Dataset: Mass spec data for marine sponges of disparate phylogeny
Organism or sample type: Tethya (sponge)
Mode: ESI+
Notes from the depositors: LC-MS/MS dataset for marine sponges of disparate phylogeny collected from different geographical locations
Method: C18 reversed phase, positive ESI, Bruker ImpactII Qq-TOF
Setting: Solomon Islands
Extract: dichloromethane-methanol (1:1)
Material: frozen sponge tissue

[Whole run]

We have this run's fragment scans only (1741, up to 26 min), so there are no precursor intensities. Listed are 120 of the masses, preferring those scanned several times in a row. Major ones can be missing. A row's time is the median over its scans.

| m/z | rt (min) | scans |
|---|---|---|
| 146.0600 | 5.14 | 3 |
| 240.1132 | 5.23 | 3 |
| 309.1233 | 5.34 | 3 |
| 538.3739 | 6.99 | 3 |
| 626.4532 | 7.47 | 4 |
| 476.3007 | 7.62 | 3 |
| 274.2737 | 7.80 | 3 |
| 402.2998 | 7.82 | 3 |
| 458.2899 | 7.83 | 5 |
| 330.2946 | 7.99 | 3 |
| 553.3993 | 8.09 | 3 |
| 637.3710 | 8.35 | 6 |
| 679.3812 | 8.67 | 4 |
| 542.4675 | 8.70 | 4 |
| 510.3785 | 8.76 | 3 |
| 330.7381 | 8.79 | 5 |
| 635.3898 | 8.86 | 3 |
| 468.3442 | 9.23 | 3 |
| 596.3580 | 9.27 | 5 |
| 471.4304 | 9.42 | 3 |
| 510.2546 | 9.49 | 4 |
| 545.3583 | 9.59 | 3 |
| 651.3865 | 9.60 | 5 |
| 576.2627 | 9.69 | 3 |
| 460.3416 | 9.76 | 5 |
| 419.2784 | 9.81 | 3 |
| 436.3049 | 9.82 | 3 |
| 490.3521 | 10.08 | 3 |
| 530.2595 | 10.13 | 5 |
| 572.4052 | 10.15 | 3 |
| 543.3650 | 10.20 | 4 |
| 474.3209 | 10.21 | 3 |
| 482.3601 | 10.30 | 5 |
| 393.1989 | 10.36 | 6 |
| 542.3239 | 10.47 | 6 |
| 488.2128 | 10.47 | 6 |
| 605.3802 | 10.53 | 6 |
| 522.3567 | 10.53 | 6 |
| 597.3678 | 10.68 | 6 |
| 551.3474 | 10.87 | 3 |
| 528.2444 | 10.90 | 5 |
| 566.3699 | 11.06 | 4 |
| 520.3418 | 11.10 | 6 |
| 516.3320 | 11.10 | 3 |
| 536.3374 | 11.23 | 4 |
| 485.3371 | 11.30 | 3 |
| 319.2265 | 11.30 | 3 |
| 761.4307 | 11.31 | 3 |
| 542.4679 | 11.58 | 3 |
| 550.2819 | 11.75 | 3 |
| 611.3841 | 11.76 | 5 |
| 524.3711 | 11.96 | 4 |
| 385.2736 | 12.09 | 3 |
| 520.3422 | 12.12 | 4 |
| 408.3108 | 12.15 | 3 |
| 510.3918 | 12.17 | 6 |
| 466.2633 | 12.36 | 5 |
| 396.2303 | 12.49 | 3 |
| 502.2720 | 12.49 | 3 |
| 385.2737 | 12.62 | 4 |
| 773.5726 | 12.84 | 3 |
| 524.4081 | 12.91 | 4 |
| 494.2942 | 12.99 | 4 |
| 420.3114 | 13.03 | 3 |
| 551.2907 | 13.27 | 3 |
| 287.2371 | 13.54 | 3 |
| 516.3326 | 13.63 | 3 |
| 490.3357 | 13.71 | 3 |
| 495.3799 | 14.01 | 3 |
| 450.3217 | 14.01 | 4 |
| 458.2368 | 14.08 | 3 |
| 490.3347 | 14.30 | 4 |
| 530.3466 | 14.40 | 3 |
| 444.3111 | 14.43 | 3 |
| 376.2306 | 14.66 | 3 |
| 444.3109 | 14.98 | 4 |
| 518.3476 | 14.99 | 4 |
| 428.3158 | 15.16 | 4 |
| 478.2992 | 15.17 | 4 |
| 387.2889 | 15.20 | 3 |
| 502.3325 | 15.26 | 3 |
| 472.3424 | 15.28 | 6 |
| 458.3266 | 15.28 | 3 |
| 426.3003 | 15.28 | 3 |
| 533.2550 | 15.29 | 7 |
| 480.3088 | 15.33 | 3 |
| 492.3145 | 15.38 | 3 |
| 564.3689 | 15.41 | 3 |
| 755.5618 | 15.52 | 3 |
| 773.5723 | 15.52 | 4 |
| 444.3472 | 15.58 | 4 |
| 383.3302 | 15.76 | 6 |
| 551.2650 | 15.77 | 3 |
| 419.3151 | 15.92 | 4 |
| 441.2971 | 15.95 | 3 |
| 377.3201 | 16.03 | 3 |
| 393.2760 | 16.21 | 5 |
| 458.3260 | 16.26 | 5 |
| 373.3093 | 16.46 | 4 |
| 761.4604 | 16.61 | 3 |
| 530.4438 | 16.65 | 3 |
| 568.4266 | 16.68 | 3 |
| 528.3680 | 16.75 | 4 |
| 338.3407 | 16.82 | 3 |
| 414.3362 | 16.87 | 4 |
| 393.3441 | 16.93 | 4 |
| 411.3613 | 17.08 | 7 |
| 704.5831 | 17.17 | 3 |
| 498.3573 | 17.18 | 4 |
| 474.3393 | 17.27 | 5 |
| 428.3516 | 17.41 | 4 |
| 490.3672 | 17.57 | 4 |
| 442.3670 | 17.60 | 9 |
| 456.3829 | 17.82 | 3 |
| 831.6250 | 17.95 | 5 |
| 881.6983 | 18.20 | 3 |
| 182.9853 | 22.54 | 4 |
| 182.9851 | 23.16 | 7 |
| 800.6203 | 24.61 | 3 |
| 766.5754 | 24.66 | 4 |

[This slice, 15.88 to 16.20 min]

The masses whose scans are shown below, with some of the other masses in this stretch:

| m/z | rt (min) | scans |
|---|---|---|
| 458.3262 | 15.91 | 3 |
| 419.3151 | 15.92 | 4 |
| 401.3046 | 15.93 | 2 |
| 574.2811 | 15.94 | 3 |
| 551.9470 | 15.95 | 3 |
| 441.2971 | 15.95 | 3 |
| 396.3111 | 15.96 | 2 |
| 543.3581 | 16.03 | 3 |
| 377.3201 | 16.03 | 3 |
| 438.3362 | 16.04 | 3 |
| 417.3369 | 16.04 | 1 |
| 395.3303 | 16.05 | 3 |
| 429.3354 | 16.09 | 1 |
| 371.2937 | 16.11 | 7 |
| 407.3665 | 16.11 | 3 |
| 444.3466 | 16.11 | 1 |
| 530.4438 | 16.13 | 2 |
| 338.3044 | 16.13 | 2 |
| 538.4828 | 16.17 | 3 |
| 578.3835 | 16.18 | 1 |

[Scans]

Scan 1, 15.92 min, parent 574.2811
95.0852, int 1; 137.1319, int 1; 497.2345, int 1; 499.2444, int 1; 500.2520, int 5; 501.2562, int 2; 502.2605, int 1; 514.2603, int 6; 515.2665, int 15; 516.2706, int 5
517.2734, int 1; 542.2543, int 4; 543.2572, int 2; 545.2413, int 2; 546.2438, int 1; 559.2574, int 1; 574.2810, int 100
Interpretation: Losses from the precursor: CH4O to 542.2543, C2H4O2 to 514.2603. By mass alone: 95.0852 C7H11+. Formula candidates: C34H40NO7+ 0.22.

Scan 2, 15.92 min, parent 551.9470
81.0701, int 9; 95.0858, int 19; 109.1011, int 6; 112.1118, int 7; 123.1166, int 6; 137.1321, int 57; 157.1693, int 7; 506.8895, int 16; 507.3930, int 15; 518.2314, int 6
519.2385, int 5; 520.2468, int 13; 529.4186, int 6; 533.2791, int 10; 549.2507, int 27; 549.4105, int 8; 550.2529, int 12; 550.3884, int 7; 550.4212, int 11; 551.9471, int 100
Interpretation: Losses from the precursor: C2H7N to 506.8895. By mass alone: 157.1693 C9H21N2+, 112.1118 C7H14N+, 109.1011 C8H13+, 95.0858 C7H11+, 81.0701 C6H9+.

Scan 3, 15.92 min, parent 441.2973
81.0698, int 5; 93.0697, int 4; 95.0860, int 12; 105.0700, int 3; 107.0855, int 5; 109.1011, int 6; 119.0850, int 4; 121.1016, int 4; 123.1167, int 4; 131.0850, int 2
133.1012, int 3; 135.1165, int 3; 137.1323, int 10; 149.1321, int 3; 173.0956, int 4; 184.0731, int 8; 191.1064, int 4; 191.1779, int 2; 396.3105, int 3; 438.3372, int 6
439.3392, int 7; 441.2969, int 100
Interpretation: By mass alone: 149.1321 C11H17+, 133.1012 C10H13+, 131.0850 C10H11+, 119.0850 C9H11+, 109.1011 C8H13+, 107.0855 C8H11+, 105.0700 C8H9+, 95.0860 C7H11+, 93.0697 C7H9+, 81.0698 C6H9+. Formula candidates: C28H41O4+ 0.20.

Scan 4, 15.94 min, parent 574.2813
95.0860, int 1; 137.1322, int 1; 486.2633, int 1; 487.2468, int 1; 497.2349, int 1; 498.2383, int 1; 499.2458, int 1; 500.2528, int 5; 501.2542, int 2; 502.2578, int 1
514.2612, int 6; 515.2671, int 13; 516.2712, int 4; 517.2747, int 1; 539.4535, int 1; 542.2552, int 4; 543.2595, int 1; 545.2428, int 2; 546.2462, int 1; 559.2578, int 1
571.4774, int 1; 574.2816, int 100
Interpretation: Losses from the precursor: CH4O to 542.2552, C2H4O2 to 514.2612. By mass alone: 95.0860 C7H11+. Formula candidates: C34H40NO7+ 0.08.

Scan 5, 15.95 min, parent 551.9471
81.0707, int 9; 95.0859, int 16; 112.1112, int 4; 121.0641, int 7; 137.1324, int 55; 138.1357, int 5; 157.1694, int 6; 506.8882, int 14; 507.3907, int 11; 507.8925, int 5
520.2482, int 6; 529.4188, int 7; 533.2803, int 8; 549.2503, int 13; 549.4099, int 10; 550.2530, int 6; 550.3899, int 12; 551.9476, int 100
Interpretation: Losses from the precursor: C2H7N to 506.8882. By mass alone: 157.1694 C9H21N2+, 112.1112 C7H14N+, 95.0859 C7H11+, 81.0707 C6H9+.

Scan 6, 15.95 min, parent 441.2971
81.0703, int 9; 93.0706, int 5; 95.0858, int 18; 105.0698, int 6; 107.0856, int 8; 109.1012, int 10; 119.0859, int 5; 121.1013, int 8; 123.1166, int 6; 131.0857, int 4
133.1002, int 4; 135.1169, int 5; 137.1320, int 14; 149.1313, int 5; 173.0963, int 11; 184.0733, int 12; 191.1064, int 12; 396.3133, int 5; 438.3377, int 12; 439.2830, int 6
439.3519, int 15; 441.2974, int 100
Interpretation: By mass alone: 131.0857 C10H11+, 119.0859 C9H11+, 109.1012 C8H13+, 107.0856 C8H11+, 105.0698 C8H9+, 95.0858 C7H11+, 93.0706 C7H9+, 81.0703 C6H9+.

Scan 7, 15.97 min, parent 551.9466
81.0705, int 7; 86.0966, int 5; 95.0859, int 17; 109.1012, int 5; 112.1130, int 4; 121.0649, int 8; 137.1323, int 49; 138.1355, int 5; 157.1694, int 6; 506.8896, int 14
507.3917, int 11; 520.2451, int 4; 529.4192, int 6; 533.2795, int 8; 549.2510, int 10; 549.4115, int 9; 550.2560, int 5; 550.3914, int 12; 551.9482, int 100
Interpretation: Losses from the precursor: C2H7N to 506.8896. By mass alone: 157.1694 C9H21N2+, 112.1130 C7H14N+, 109.1012 C8H13+, 95.0859 C7H11+, 86.0966 C5H12N+, 81.0705 C6H9+.

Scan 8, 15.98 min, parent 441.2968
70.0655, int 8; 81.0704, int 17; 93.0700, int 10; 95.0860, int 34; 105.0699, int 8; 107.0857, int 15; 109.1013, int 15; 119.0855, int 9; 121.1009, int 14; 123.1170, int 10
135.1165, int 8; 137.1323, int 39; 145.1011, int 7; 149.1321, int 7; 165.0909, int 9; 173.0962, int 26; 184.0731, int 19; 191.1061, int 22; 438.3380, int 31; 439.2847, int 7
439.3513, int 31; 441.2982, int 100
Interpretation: By mass alone: 149.1321 C11H17+, 145.1011 C11H13+, 119.0855 C9H11+, 109.1013 C8H13+, 107.0857 C8H11+, 105.0699 C8H9+, 95.0860 C7H11+, 93.0700 C7H9+, 81.0704 C6H9+, 70.0655 C4H8N+. Often a marker: 70.0655 (proline immonium); isomers are possible.

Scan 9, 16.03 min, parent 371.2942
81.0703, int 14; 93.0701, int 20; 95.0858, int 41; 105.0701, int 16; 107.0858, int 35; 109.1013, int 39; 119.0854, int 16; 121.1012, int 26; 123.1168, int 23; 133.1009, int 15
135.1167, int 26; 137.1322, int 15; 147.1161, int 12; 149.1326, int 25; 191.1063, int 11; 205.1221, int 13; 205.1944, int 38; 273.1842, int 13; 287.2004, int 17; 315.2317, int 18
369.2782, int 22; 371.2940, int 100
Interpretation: Ion formula C25H39O2+; adduct and structure open. Confidence 1.00. Class: Prenol lipids.
Assigned peaks:
- m/z 371.2940 precursor
- m/z 315.2317 C21H31O2+
- m/z 287.2004 C19H27O2+
- m/z 273.1842 C18H25O2+
- m/z 205.1944 C15H25+
- m/z 205.1221 C13H17O2+
- m/z 191.1063 C12H15O2+
- m/z 149.1326 C11H17+
- m/z 147.1161 C11H15+
- m/z 133.1009 C10H13+
- m/z 119.0854 C9H11+
- m/z 109.1013 C8H13+
- m/z 107.0858 C8H11+
- m/z 105.0701 C8H9+
- m/z 95.0858 C7H11+
- m/z 93.0701 C7H9+
- m/z 81.0703 C6H9+

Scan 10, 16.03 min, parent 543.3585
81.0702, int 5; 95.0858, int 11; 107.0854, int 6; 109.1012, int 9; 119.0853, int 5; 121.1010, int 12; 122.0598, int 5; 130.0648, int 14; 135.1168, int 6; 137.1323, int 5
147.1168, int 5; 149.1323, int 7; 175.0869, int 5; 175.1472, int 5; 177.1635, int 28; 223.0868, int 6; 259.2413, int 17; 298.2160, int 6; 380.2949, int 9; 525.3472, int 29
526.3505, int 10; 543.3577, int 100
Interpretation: C35H47N2O3+; most likely C35H46N2O3 as [M+H]+. No structure assigned. Confidence 0.79.
Assigned peaks:
- m/z 543.3577 precursor
- m/z 525.3472 C35H45N2O2+
- m/z 380.2949 C26H38NO+
- m/z 298.2160 C20H28NO+
- m/z 259.2413 C19H31+
- m/z 223.0868 C14H11N2O+
- m/z 177.1635 C13H21+
- m/z 175.1472 C13H19+
- m/z 175.0869 C10H11N2O+
- m/z 149.1323 C11H17+
- m/z 147.1168 C11H15+
- m/z 130.0648 C9H8N+
- m/z 122.0598 C7H8NO+
- m/z 119.0853 C9H11+
- m/z 109.1012 C8H13+
- m/z 107.0854 C8H11+
- m/z 95.0858 C7H11+
- m/z 81.0702 C6H9+

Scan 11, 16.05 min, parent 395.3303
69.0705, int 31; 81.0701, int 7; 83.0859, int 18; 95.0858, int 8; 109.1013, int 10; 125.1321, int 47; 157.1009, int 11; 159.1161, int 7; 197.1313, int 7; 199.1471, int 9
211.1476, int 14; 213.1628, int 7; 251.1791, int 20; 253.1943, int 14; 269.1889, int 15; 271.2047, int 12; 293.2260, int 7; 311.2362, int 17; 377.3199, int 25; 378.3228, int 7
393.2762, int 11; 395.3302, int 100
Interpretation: Ion formula C28H43O+; adduct and structure open. Confidence 1.00. Class: Steroids and steroid derivatives.
Assigned peaks:
- m/z 395.3302 precursor
- m/z 377.3199 C28H41+
- m/z 311.2362 C22H31O+
- m/z 293.2260 C22H29+
- m/z 271.2047 C19H27O+
- m/z 269.1889 C19H25O+
- m/z 253.1943 C19H25+
- m/z 251.1791 C19H23+
- m/z 213.1628 C16H21+
- m/z 211.1476 C16H19+
- m/z 199.1471 C15H19+
- m/z 197.1313 C15H17+
- m/z 159.1161 C12H15+
- m/z 157.1009 C12H13+
- m/z 125.1321 C9H17+
- m/z 109.1013 C8H13+
- m/z 95.0858 C7H11+
- m/z 83.0859 C6H11+
- m/z 81.0701 C6H9+
- m/z 69.0705 C5H9+

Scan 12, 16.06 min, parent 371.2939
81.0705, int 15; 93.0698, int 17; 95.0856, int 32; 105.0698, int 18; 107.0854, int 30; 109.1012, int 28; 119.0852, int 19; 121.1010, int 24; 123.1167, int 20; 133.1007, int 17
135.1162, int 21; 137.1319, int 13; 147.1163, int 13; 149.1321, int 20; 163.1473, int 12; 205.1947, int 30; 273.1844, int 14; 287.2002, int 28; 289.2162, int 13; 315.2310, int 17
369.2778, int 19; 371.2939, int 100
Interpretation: Ion formula C25H39O2+; adduct and structure open. Confidence 1.00. Class: Prenol lipids.
Assigned peaks:
- m/z 371.2939 precursor
- m/z 315.2310 C21H31O2+
- m/z 289.2162 C19H29O2+
- m/z 287.2002 C19H27O2+
- m/z 273.1844 C18H25O2+
- m/z 205.1947 C15H25+
- m/z 163.1473 C12H19+
- m/z 149.1321 C11H17+
- m/z 147.1163 C11H15+
- m/z 133.1007 C10H13+
- m/z 119.0852 C9H11+
- m/z 109.1012 C8H13+
- m/z 107.0854 C8H11+
- m/z 105.0698 C8H9+
- m/z 95.0856 C7H11+
- m/z 93.0698 C7H9+
- m/z 81.0705 C6H9+

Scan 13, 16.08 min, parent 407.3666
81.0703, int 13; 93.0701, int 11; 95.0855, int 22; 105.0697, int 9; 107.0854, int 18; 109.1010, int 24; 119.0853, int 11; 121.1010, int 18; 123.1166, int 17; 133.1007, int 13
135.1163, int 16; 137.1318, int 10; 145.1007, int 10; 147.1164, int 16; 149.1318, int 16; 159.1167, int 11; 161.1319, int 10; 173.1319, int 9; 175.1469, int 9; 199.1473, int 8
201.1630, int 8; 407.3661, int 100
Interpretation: Ion formula C30H47+; adduct and structure open. Confidence 0.97.
Assigned peaks:
- m/z 407.3661 precursor
- m/z 201.1630 C15H21+
- m/z 199.1473 C15H19+
- m/z 175.1469 C13H19+
- m/z 173.1319 C13H17+
- m/z 161.1319 C12H17+
- m/z 159.1167 C12H15+
- m/z 149.1318 C11H17+
- m/z 147.1164 C11H15+
- m/z 145.1007 C11H13+
- m/z 133.1007 C10H13+
- m/z 119.0853 C9H11+
- m/z 109.1010 C8H13+
- m/z 107.0854 C8H11+
- m/z 105.0697 C8H9+
- m/z 95.0855 C7H11+
- m/z 93.0701 C7H9+
- m/z 81.0703 C6H9+

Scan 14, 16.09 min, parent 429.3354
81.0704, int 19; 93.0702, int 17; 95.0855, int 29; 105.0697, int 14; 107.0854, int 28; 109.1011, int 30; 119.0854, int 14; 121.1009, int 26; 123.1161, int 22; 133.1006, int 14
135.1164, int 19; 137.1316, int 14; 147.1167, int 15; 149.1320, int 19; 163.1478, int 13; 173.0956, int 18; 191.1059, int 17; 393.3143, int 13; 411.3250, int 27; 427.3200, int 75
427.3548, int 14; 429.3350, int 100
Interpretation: C28H45O3+; most likely C28H44O3 as [M+H]+. No structure assigned. Confidence 0.81.
Assigned peaks:
- m/z 429.3350 precursor
- m/z 411.3250 C28H43O2+
- m/z 393.3143 C28H41O+
- m/z 191.1059 C12H15O2+
- m/z 173.0956 C12H13O+
- m/z 163.1478 C12H19+
- m/z 149.1320 C11H17+
- m/z 147.1167 C11H15+
- m/z 133.1006 C10H13+
- m/z 119.0854 C9H11+
- m/z 109.1011 C8H13+
- m/z 107.0854 C8H11+
- m/z 105.0697 C8H9+
- m/z 95.0855 C7H11+
- m/z 93.0702 C7H9+
- m/z 81.0704 C6H9+

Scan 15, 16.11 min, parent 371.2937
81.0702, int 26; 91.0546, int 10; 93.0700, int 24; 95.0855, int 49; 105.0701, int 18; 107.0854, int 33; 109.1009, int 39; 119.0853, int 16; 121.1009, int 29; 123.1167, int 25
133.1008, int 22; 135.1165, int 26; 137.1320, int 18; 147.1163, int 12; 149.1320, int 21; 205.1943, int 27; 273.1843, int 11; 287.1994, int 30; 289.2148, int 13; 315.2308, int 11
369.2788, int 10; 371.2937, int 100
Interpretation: Ion formula C25H39O2+; adduct and structure open. Confidence 1.00. Class: Prenol lipids.
Assigned peaks:
- m/z 371.2937 precursor
- m/z 315.2308 C21H31O2+
- m/z 289.2148 C19H29O2+
- m/z 287.1994 C19H27O2+
- m/z 273.1843 C18H25O2+
- m/z 205.1943 C15H25+
- m/z 149.1320 C11H17+
- m/z 147.1163 C11H15+
- m/z 133.1008 C10H13+
- m/z 119.0853 C9H11+
- m/z 109.1009 C8H13+
- m/z 107.0854 C8H11+
- m/z 105.0701 C8H9+
- m/z 95.0855 C7H11+
- m/z 93.0700 C7H9+
- m/z 91.0546 C7H7+
- m/z 81.0702 C6H9+

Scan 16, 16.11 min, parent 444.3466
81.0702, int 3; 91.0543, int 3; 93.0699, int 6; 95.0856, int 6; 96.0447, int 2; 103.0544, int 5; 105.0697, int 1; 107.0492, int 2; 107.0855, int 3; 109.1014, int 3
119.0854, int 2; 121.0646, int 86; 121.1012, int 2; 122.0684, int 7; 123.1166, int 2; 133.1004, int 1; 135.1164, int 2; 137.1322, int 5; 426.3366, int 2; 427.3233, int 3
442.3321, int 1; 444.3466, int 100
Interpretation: Ion formula C28H46NO3+; adduct and structure open. Confidence 0.99.
Assigned peaks:
- m/z 444.3466 precursor
- m/z 121.0646 C8H9O+
- m/z 103.0544 C8H7+
- m/z 95.0856 C7H11+
- m/z 93.0699 C7H9+

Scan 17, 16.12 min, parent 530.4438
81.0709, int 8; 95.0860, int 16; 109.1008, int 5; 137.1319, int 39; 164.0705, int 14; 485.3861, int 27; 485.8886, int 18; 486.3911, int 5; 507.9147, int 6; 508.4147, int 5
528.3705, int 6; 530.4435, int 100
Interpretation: Ion formula probably C30H60NO6+. Confidence 0.51.
Assigned peaks:
- m/z 530.4435 precursor
- m/z 485.3861 C28H53O6+
- m/z 164.0705 C9H10NO2+
- m/z 109.1008 C8H13+
- m/z 95.0860 C7H11+
- m/z 81.0709 C6H9+

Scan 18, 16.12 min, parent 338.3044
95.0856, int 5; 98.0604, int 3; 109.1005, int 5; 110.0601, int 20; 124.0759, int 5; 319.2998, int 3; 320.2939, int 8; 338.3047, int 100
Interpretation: Ion formula C21H40NO2+; adduct and structure open. Confidence 1.00.
Assigned peaks:
- m/z 338.3047 precursor
- m/z 320.2939 C21H38NO+
- m/z 124.0759 C7H10NO+
- m/z 110.0601 C6H8NO+
- m/z 109.1005 C8H13+
- m/z 98.0604 C5H8NO+
- m/z 95.0856 C7H11+

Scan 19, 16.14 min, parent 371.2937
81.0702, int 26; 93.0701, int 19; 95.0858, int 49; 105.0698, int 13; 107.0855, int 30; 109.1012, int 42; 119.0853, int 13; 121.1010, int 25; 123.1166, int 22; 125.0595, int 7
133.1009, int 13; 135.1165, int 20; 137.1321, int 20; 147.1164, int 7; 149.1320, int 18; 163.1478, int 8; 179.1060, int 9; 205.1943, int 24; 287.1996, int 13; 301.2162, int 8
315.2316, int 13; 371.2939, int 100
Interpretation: Ion formula C25H39O2+; adduct and structure open. Confidence 1.00. Class: Prenol lipids.
Assigned peaks:
- m/z 371.2939 precursor
- m/z 315.2316 C21H31O2+
- m/z 301.2162 C20H29O2+
- m/z 287.1996 C19H27O2+
- m/z 205.1943 C15H25+
- m/z 179.1060 C11H15O2+
- m/z 163.1478 C12H19+
- m/z 149.1320 C11H17+
- m/z 147.1164 C11H15+
- m/z 133.1009 C10H13+
- m/z 125.0595 C7H9O2+
- m/z 119.0853 C9H11+
- m/z 109.1012 C8H13+
- m/z 107.0855 C8H11+
- m/z 105.0698 C8H9+
- m/z 95.0858 C7H11+
- m/z 93.0701 C7H9+
- m/z 81.0702 C6H9+

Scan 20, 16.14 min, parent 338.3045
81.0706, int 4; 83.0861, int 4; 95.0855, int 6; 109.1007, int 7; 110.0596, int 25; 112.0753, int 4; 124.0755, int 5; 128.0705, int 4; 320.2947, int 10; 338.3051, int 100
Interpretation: Ion formula C21H40NO2+; adduct and structure open. Confidence 1.00.
Assigned peaks:
- m/z 338.3051 precursor
- m/z 320.2947 C21H38NO+
- m/z 128.0705 C6H10NO2+
- m/z 124.0755 C7H10NO+
- m/z 112.0753 C6H10NO+
- m/z 110.0596 C6H8NO+
- m/z 109.1007 C8H13+
- m/z 95.0855 C7H11+
- m/z 83.0861 C6H11+
- m/z 81.0706 C6H9+

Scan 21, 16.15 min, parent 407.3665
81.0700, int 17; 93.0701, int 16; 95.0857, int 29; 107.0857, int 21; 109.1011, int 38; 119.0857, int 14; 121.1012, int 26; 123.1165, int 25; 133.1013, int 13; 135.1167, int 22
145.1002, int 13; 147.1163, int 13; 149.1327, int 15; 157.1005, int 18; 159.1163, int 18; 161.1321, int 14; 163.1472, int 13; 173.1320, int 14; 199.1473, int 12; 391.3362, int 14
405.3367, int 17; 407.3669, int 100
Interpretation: Ion formula C30H47+; adduct and structure open. Confidence 0.97.
Assigned peaks:
- m/z 407.3669 precursor
- m/z 391.3362 C29H43+
- m/z 199.1473 C15H19+
- m/z 173.1320 C13H17+
- m/z 163.1472 C12H19+
- m/z 161.1321 C12H17+
- m/z 159.1163 C12H15+
- m/z 157.1005 C12H13+
- m/z 149.1327 C11H17+
- m/z 147.1163 C11H15+
- m/z 145.1002 C11H13+
- m/z 133.1013 C10H13+
- m/z 119.0857 C9H11+
- m/z 109.1011 C8H13+
- m/z 107.0857 C8H11+
- m/z 95.0857 C7H11+
- m/z 93.0701 C7H9+
- m/z 81.0700 C6H9+

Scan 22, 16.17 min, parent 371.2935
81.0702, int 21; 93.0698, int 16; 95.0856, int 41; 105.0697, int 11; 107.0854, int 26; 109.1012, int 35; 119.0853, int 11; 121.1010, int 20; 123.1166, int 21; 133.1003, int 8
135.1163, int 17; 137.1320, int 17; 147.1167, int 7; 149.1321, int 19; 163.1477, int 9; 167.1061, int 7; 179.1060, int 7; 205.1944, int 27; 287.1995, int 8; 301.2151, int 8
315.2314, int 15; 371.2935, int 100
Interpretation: Ion formula C25H39O2+; adduct and structure open. Confidence 1.00. Class: Prenol lipids.
Assigned peaks:
- m/z 371.2935 precursor
- m/z 315.2314 C21H31O2+
- m/z 301.2151 C20H29O2+
- m/z 287.1995 C19H27O2+
- m/z 205.1944 C15H25+
- m/z 179.1060 C11H15O2+
- m/z 167.1061 C10H15O2+
- m/z 163.1477 C12H19+
- m/z 149.1321 C11H17+
- m/z 147.1167 C11H15+
- m/z 133.1003 C10H13+
- m/z 119.0853 C9H11+
- m/z 109.1012 C8H13+
- m/z 107.0854 C8H11+
- m/z 105.0697 C8H9+
- m/z 95.0856 C7H11+
- m/z 93.0698 C7H9+
- m/z 81.0702 C6H9+

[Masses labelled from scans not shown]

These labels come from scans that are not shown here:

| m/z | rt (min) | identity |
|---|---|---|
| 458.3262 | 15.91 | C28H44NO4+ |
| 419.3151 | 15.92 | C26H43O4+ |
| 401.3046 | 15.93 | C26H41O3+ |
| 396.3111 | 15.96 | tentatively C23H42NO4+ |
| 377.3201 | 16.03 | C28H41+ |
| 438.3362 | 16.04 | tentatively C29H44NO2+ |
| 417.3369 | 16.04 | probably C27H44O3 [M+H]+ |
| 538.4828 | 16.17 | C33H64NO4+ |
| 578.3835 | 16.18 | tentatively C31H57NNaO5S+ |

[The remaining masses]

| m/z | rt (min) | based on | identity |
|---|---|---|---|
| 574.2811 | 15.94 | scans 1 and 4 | no label |
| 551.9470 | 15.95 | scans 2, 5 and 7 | no label |
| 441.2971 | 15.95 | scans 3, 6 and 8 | no label |
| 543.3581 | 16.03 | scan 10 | probably C35H46N2O3 [M+H]+ |
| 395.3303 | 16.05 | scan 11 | C28H43O+ |
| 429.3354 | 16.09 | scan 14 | probably C28H44O3 [M+H]+ |
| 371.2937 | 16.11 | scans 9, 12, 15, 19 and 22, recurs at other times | C25H39O2+ (perhaps background, or a peak's tail) |
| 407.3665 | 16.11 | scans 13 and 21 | C30H47+ |
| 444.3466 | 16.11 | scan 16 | C28H46NO3+ |
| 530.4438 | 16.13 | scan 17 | tentatively C30H60NO6+ |
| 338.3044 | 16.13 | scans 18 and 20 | C21H40NO2+ |